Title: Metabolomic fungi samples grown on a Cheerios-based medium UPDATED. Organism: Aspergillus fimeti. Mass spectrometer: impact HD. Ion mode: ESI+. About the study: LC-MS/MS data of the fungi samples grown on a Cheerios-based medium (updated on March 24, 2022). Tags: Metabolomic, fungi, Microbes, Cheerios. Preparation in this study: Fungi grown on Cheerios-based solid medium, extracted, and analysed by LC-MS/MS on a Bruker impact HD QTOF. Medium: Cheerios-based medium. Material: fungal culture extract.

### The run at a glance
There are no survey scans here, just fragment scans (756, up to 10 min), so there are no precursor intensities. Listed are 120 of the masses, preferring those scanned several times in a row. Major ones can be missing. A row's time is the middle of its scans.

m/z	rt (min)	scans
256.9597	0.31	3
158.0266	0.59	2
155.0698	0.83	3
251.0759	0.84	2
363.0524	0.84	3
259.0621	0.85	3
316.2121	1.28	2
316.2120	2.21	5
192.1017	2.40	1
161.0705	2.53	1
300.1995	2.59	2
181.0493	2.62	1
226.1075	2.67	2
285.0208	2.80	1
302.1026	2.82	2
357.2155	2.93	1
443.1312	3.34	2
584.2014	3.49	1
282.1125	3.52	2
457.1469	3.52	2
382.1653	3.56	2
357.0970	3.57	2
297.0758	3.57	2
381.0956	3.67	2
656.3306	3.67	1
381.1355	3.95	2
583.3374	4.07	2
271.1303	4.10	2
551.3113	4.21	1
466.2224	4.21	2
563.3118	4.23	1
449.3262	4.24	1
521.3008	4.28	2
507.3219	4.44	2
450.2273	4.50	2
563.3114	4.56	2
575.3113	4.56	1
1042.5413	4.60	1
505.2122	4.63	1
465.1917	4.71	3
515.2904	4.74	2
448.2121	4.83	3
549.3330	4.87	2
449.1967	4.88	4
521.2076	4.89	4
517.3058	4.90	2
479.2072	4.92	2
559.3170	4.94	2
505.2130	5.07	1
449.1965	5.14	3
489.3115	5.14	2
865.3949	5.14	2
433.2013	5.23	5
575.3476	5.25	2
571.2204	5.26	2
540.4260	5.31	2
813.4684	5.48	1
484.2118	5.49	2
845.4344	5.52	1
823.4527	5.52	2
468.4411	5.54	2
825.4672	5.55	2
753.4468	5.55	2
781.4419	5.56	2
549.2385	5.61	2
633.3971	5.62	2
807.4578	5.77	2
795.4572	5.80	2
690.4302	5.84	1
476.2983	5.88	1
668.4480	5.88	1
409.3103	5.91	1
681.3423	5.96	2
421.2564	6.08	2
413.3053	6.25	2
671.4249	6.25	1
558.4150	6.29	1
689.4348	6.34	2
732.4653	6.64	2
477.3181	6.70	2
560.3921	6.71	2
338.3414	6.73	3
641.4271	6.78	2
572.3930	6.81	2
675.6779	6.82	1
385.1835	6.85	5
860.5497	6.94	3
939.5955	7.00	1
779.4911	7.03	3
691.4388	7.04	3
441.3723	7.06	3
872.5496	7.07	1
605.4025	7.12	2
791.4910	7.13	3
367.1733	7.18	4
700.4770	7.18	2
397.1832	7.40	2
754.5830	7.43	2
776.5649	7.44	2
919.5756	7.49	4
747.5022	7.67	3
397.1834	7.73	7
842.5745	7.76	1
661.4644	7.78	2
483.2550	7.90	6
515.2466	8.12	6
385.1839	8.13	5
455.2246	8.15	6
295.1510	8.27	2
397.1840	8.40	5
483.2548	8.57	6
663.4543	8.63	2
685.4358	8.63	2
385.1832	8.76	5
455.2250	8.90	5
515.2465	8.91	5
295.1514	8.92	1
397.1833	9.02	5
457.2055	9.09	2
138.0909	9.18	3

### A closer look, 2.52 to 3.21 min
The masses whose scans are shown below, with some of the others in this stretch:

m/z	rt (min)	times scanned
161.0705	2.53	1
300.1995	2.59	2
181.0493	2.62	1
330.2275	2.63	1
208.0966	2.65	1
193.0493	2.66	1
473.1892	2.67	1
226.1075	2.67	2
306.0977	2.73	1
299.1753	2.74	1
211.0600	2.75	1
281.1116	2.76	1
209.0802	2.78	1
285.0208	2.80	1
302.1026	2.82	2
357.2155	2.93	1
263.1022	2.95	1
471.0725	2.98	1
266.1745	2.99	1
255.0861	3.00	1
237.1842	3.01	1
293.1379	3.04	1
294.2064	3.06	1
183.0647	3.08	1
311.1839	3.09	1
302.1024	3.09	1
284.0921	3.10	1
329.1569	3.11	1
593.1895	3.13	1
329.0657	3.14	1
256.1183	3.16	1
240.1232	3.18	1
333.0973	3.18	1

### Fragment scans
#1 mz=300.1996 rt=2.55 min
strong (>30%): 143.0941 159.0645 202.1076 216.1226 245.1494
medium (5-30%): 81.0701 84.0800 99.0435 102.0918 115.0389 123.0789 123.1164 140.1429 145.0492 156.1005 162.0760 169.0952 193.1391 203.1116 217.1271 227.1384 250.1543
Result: Small ions: 140.1429 C9H18N+, 123.1164 C9H15+, 99.0435 C5H7O2+, 81.0701 C6H9+.

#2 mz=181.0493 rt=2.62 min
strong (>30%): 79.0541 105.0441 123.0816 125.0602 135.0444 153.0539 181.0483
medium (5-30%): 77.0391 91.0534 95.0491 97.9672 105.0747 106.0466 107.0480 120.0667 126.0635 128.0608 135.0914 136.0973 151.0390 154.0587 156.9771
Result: C9H9O4+; most likely C9H8O4 as [M+H]+. No structure assigned.
Annotated peaks: 77.0391: C6H5+; 79.0541: C6H7+; 91.0534: C7H7+ (C2H2O4 lost); 95.0491: C6H7O+ (C3H2O3 lost); 125.0602: C7H9O2+ (C2O2 lost); 135.0444: C8H7O2+ (CH2O2 lost); 151.0390: C8H7O3+ (CH2O lost); 153.0539: C8H9O3+ (CO lost); 181.0483: C9H9O4+ precursor

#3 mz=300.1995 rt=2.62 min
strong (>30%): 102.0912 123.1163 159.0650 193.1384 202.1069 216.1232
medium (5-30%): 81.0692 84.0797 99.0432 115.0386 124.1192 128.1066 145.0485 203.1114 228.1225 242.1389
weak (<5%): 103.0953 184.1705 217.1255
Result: Reads as magnesium adduct ion (MgC12H31NO4Na+).

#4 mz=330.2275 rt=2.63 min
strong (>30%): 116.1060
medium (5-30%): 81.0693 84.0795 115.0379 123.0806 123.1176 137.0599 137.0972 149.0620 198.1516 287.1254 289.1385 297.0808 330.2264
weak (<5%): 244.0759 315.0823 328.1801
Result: C17H32NO5+; most likely C17H31NO5 as [M+H]+. No structure assigned. Class: Fatty Acyls. A better scan would help confirm this.
Annotated peaks: 81.0693: C6H9+; 115.0379: C5H7O3+; 116.1060: C6H14NO+; 123.0806: C8H11O+; 137.0599: C8H9O2+; 330.2264: C17H32NO5+ precursor
Ranked candidates for C17H31NO5 [M+H]+: CCOC(=O)CCC(=O)OC1CC(C)(C)N(CCO)C(C)(C)C1 (in silico): 0.16; CCOC(=O)CCC(=O)OC(C)N1C(C)(C)CC(O)CC1(C)C: 0.03; other: 0.81

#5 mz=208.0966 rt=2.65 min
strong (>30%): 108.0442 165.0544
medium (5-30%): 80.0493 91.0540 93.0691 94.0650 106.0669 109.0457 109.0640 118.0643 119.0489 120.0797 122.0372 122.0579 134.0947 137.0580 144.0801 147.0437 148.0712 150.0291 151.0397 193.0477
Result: Composition C11H14NO3+; not identified further.
Annotated peaks: 80.0493: C5H6N+; 91.0540: C7H7+; 93.0691: C7H9+; 94.0650: C6H8N+; 108.0442: C6H6NO+; 109.0640: C7H9O+ (C4H5NO2 lost); 118.0643: C8H8N+ (C3H6O3 lost); 119.0489: C8H7O+ (C3H7NO2 lost); 120.0797: C8H10N+ (C3H4O3 lost); 144.0801: C10H10N+ (CH2O2 + H2O lost); 147.0437: C9H7O2+ (C2H7NO lost); 165.0544: C9H9O3+ (C2H5N lost)

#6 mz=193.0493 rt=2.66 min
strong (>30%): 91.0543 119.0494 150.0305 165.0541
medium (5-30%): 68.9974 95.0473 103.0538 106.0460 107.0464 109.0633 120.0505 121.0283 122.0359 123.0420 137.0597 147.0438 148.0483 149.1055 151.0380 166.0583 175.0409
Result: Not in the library, but it fragments like 4,6,8-trihydroxy-3-methyl-3,4-dihydroisochromen-1-one (CC1OC(=O)c2c(O)cc(O)cc2C1O) offset by -18.0106 = -H2O. That gives C10H9O4+. The scaffold is a hypothesis.
Annotated peaks: 91.0543: C7H7+; 103.0538: C8H7+ (C2H2O4 lost); 119.0494: C8H7O+ (C2H2O3 lost); 121.0283: C7H5O2+ (C3H4O2 lost); 122.0359: C7H6O2+•; 137.0597: C8H9O2+ (C2O2 lost); 147.0438: C9H7O2+ (CH2O2 lost); 150.0305: C8H6O3+•; 151.0380: C8H7O3+ (C2H2O lost); 165.0541: C9H9O3+ (CO lost)

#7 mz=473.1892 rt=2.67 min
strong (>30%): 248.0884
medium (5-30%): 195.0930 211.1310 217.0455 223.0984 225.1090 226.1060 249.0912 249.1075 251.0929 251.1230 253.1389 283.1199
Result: C22H30N2NaO8+; most likely C11H15NO4 as [2M+Na]+. No structure assigned. This ion alone may not settle the call.
Annotated peaks: 211.1310: C10H20NaO3+; 217.0455: C7H9N2O6+; 225.1090: C10H18NaO4+; 226.1060: C11H16NO4+; 248.0884: C11H15NNaO4+; 249.1075: C9H17N2O6+; 251.1230: C9H19N2O6+; 253.1389: C9H21N2O6+

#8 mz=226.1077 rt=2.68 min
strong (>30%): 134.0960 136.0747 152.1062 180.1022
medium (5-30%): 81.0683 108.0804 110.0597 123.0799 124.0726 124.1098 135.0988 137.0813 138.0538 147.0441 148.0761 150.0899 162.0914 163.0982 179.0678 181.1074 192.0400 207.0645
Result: Comes out with scan 7, and together they fit one molecule, C11H15NO4, as [2M+Na]+ there and [M+H]+ here. So this ion is probably C11H16NO4+.
Annotated peaks: 108.0804: C7H10N+; 110.0597: C6H8NO+; 123.0799: C8H11O+; 134.0960: C9H12N+ (C2H4O4 lost); 136.0747: C8H10NO+ (C3H6O3 lost); 137.0813: C5H13O4+ (C6H3N lost); 138.0538: C7H8NO2+ (C4H8O2 lost); 147.0441: C9H7O2+; 148.0761: C9H10NO+ (C2H6O3 lost); 152.1062: C9H14NO+ (C2H2O3 lost); 162.0914: C10H12NO+ (CH2O2 + H2O lost); 163.0982: C10H13NO+•; 180.1022: C10H14NO2+ (CH2O2 lost)

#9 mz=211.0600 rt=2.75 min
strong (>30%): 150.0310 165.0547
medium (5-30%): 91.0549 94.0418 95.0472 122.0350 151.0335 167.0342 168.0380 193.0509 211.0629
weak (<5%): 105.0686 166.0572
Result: C10H11O5+; most likely C10H10O5 as [M+H]+. No structure assigned. Class: Benzene and substituted derivatives. A better scan would help confirm this.
Annotated peaks: 91.0549: C7H7+; 150.0310: C8H6O3+•; 165.0547: C9H9O3+ (CH2O2 lost); 167.0342: C8H7O4+ (C2H4O lost)

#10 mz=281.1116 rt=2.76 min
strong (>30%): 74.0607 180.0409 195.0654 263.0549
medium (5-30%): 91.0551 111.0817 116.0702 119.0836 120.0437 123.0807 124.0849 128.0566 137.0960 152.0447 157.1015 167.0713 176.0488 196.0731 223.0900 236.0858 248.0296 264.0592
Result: Small ions: 137.0960 C9H13O+, 123.0807 C8H11O+, 120.0437 C7H6NO+, 116.0702 C5H10NO2+.

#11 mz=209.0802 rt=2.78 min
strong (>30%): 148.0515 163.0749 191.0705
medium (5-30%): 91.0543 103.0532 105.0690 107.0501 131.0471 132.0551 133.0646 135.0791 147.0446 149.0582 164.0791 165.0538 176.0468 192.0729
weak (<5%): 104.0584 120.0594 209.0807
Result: [M+H]+ of C11H12O4, probably 3,4-Dimethoxycinnamic acid, COc1ccc(C=CC(=O)O)cc1OC. Class: Cinnamic acids and derivatives.
Annotated peaks: 91.0543: C7H7+ benzyl/tropylium; 103.0532: C8H7+; 105.0690: C8H9+; 133.0646: C9H9O+ (C2H4O3 lost); 147.0446: C9H7O2+ coumaroyl acylium; 148.0515: C9H8O2+•; 163.0749: C10H11O2+ (CH2O2 lost); 165.0538: C9H9O3+ (C2H4O lost); 176.0468: C10H8O3+•; 191.0705: C11H11O3+ (H2O lost); 209.0807: C11H13O4+ precursor
Ranked candidates for C11H12O4 [M+H]+: 3,4-Dimethoxycinnamic acid, COc1ccc(C=CC(=O)O)cc1OC: 0.77; 3-hydroxy-5,6-dimethoxy-2,3-dihydroinden-1-one, COc1cc2c(cc1OC)C(O)CC2=O: 0.05; other: 0.18

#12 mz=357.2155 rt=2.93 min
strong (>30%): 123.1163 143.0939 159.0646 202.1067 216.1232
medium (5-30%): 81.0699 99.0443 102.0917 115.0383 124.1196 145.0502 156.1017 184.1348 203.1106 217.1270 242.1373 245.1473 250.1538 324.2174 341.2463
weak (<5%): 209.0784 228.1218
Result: Reads as magnesium adduct ion (MgC17H34N2O2Cl+).

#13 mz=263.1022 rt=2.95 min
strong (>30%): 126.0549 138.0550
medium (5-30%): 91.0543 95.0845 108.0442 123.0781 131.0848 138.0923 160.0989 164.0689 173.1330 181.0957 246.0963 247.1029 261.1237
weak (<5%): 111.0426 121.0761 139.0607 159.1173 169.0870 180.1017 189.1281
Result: Ion formula probably C13H15N2O4+.
Annotated peaks: 91.0543: C7H7+; 95.0845: C7H11+; 108.0442: C6H6NO+; 121.0761: C7H9N2+; 126.0549: C6H8NO2+; 131.0848: C10H11+; 138.0550: C7H8NO2+; 159.1173: C12H15+; 180.1017: C10H14NO2+ (C3HNO2 lost)

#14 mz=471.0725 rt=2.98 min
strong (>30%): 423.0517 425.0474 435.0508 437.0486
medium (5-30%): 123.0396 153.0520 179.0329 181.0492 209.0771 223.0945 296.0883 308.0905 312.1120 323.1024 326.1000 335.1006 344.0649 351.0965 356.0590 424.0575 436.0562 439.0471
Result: Formula only (level 4): C20H13FN8O3, [M+K]+.
Annotated peaks: 296.0883: C13H10N7O2+; 323.1024: C19H11N6+; 326.1000: C14H12N7O3+; 335.1006: C17H13N5O3+•; 344.0649: C15H11KN7O+; 423.0517: C19H9FKN8O+ (CH4O2 lost); 437.0486: C19H10KN8O3+ (CH3F lost); 439.0471: C19H9FKN8O2+ (CH4O lost)

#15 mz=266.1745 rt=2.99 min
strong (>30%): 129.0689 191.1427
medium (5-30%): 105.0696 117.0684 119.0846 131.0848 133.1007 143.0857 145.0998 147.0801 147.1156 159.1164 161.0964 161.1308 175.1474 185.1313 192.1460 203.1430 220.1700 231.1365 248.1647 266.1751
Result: C15H24NO3+; most likely C15H23NO3 as [M+H]+. No structure assigned.
Annotated peaks: 105.0696: C8H9+; 119.0846: C9H11+; 129.0689: C10H9+; 131.0848: C10H11+; 133.1007: C10H13+; 143.0857: C11H11+; 147.0801: C10H11O+; 147.1156: C11H15+; 159.1164: C12H15+; 161.0964: C11H13O+; 175.1474: C13H19+ (C2H5NO3 lost); 185.1313: C14H17+; 191.1427: C13H19O+ (C2H5NO2 lost); 203.1430: C14H19O+ (CH5NO2 lost); 220.1700: C14H22NO+ (CH2O2 lost); 231.1365: C15H19O2+ (H2O + NH3 lost); 248.1647: C15H22NO2+ (H2O lost); 266.1751: C15H24NO3+ precursor

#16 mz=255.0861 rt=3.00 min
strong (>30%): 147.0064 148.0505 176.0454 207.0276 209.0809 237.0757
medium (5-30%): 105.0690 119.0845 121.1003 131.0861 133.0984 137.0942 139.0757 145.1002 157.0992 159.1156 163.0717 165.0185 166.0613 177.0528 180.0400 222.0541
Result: C12H15O6+; most likely C12H14O6 as [M+H]+. No structure assigned.
Annotated peaks: 105.0690: C8H9+; 119.0845: C9H11+; 121.1003: C9H13+; 131.0861: C10H11+; 139.0757: C8H11O2+; 165.0185: C8H5O4+ (C4H10O2 lost); 166.0613: C9H10O3+•; 207.0276: C10H7O5+; 209.0809: C11H13O4+ (CH2O2 lost); 237.0757: C12H13O5+ (H2O lost)

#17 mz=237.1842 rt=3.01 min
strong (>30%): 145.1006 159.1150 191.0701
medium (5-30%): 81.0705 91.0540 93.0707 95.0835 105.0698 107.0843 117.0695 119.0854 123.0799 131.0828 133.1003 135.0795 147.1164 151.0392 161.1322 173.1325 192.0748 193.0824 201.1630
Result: Ion formula probably C15H25O2+. Much of the strong signal is not assigned to this ion.

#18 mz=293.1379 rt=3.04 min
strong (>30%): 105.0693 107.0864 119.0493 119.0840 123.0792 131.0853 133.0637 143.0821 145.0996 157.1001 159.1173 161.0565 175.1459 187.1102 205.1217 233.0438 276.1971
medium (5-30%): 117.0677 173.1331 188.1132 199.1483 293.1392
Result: Composition C16H21O5+; not identified further.

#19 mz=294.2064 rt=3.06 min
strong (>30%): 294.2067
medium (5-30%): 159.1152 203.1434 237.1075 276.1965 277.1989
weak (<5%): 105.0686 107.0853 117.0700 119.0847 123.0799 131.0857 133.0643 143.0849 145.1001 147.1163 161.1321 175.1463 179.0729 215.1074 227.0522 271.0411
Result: Composition C17H28NO3+; not identified further.

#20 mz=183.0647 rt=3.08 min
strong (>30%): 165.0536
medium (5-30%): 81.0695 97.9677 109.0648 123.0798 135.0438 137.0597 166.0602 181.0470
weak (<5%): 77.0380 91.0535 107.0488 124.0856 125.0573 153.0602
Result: C9H11O4+; most likely C9H10O4 as [M+H]+. No structure assigned.
Annotated peaks: 77.0380: C6H5+; 81.0695: C6H9+; 91.0535: C7H7+ (C2H4O4 lost); 107.0488: C7H7O+ (C2H4O3 lost); 109.0648: C7H9O+ (C2H2O3 lost); 135.0438: C8H7O2+ (CH4O2 lost); 137.0597: C8H9O2+ (CH2O2 lost); 165.0536: C9H9O3+ (H2O lost)
Ranked candidates for C9H10O4 [M+H]+: b-Orcinolcarboxylic acid, Cc1cc(O)c(C)c(O)c1C(=O)O: 0.14; other: 0.86

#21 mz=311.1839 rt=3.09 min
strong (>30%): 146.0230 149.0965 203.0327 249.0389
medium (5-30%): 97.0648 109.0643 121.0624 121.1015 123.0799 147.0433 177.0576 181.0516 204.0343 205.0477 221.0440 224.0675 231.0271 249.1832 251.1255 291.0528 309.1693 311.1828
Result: Ion formula probably C17H27O5+. A better scan would help confirm this. Much of the strong signal is not assigned to this ion.

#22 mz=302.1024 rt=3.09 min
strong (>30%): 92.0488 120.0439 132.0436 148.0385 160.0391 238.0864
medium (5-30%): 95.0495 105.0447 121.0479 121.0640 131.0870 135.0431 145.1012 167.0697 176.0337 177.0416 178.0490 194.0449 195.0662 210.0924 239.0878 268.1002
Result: C16H16NO5+; most likely C16H15NO5 as [M+H]+. No structure assigned.
Annotated peaks: 92.0488: C6H6N+; 95.0495: C6H7O+; 120.0439: C7H6NO+; 121.0640: C8H9O+; 132.0436: C8H6NO+; 135.0431: C8H7O2+; 145.1012: C11H13+; 148.0385: C8H6NO2+; 160.0391: C9H6NO2+; 167.0697: C9H11O3+; 176.0337: C9H6NO3+; 177.0416: C9H7NO3+•; 178.0490: C9H8NO3+; 194.0449: C9H8NO4+; 238.0864: C15H12NO2+ (CH2O2 + H2O lost)

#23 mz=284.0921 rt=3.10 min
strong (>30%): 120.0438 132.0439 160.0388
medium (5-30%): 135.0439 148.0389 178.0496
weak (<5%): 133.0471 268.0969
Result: Comes out with scan 22, and the two masses fit one molecule, C16H15NO5, as [M+H]+ there and [M+H-H2O]+ here. The ion is then C16H14NO4+.
Annotated peaks: 120.0438: C7H6NO+; 132.0439: C8H6NO+; 135.0439: C8H7O2+; 148.0389: C8H6NO2+; 160.0388: C9H6NO2+; 178.0496: C9H8NO3+

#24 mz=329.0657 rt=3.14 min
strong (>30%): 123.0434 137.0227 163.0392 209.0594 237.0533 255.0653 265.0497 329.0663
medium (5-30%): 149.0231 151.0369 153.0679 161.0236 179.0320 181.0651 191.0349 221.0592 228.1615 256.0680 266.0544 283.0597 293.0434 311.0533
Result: C17H13O7+; most likely C17H12O7 as [M+H]+. No structure assigned.
Annotated peaks: 123.0434: C7H7O2+; 137.0227: C7H5O3+; 149.0231: C8H5O3+; 161.0236: C9H5O3+; 163.0392: C9H7O3+; 181.0651: C13H9O+; 209.0594: C14H9O2+; 221.0592: C15H9O2+; 237.0533: C15H9O3+ (C2H4O4 lost); 255.0653: C15H11O4+ (C2H2O3 lost); 265.0497: C16H9O4+ (CH2O2 + H2O lost); 283.0597: C16H11O5+ (CH2O2 lost); 293.0434: C17H9O5+ (2 H2O lost); 311.0533: C17H11O6+ (H2O lost); 329.0663: C17H13O7+ precursor
Ranked candidates for C17H12O7 [M+H]+: O=C1OC(=Cc2ccc(O)c(O)c2)C(O)=C1c1ccc(O)c(O)c1: 0.49; other: 0.51

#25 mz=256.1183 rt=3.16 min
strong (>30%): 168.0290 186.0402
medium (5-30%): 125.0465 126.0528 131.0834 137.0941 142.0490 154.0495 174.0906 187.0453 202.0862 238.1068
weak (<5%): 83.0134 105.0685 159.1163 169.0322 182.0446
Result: C12H18NO5+; most likely C12H17NO5 as [M+H]+. No structure assigned.
Annotated peaks: 83.0134: C4H3O2+; 142.0490: C6H8NO3+; 154.0495: C7H8NO3+; 168.0290: C7H6NO4+ (C5H12O lost); 174.0906: C11H12NO+; 182.0446: C8H8NO4+ (C4H10O lost); 186.0402: C7H8NO5+ (C5H10 lost); 202.0862: C12H12NO2+ (3 H2O lost); 238.1068: C12H16NO4+ (H2O lost)

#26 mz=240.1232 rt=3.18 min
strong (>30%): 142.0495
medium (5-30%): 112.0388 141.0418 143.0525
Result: Neutral formula C12H17NO4 ([M+H]+); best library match Dihydroisoflavipucine, SMILES Cc1cc2c(c(=O)[nH]1)OC(C(O)CC(C)C)O2. Compound class: Organoheterocyclic compounds > Pyridines and derivatives.
Annotated peaks: 112.0388: C5H6NO2+; 141.0418: C6H7NO3+•; 142.0495: C6H8NO3+ (C6H10O lost)

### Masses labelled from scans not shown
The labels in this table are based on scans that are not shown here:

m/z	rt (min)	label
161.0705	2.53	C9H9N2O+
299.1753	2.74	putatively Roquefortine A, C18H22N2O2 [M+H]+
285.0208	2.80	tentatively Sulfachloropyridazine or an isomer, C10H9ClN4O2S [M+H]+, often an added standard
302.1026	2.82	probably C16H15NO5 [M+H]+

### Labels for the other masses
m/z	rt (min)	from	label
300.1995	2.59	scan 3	probably a magnesium adduct ion
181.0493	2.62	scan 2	probably C9H8O4 [M+H]+
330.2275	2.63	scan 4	probably C17H31NO5 [M+H]+
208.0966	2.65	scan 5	C11H14NO3+
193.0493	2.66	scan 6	C10H9O4+
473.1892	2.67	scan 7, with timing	probably [2M+Na]+ of the molecule that gives 226.1075 (C11H15NO4)
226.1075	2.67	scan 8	probably C11H15NO4 [M+H]+
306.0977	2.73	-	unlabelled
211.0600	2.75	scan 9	probably C10H10O5 [M+H]+
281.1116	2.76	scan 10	unlabelled
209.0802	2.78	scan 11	likely 3,4-Dimethoxycinnamic acid, C11H12O4 [M+H]+
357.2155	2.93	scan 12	probably a magnesium adduct ion
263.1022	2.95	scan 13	tentatively C13H15N2O4+
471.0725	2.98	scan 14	probably C20H13FN8O3 [M+K]+
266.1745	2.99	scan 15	probably C15H23NO3 [M+H]+
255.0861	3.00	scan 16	probably C12H14O6 [M+H]+
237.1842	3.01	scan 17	tentatively C15H25O2+ (the spectrum may be mixed)
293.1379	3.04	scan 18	probably C16H21O5+
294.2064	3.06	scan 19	probably C17H28NO3+
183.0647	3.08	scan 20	probably C9H10O4 [M+H]+
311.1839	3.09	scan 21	tentatively C17H27O5+ (the spectrum may be mixed)
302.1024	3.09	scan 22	probably C16H15NO5 [M+H]+
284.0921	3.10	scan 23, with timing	probably [M+H-H2O]+ of the molecule that gives 302.1024 (C16H15NO5)
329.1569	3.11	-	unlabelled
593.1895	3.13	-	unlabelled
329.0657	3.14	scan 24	probably C17H12O7 [M+H]+
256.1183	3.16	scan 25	probably C12H17NO5 [M+H]+
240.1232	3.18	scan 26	putatively Dihydroisoflavipucine, C12H17NO4 [M+H]+
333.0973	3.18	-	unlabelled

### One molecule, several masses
- At 2.67 min, 2 masses probably come from one molecule, C11H15NO4: 226.1075 [M+H]+ and 473.1892 [2M+Na]+.
- At 3.09 min, 2 masses probably come from one molecule, C16H15NO5: 302.1024 [M+H]+ and 284.0921 [M+H-H2O]+.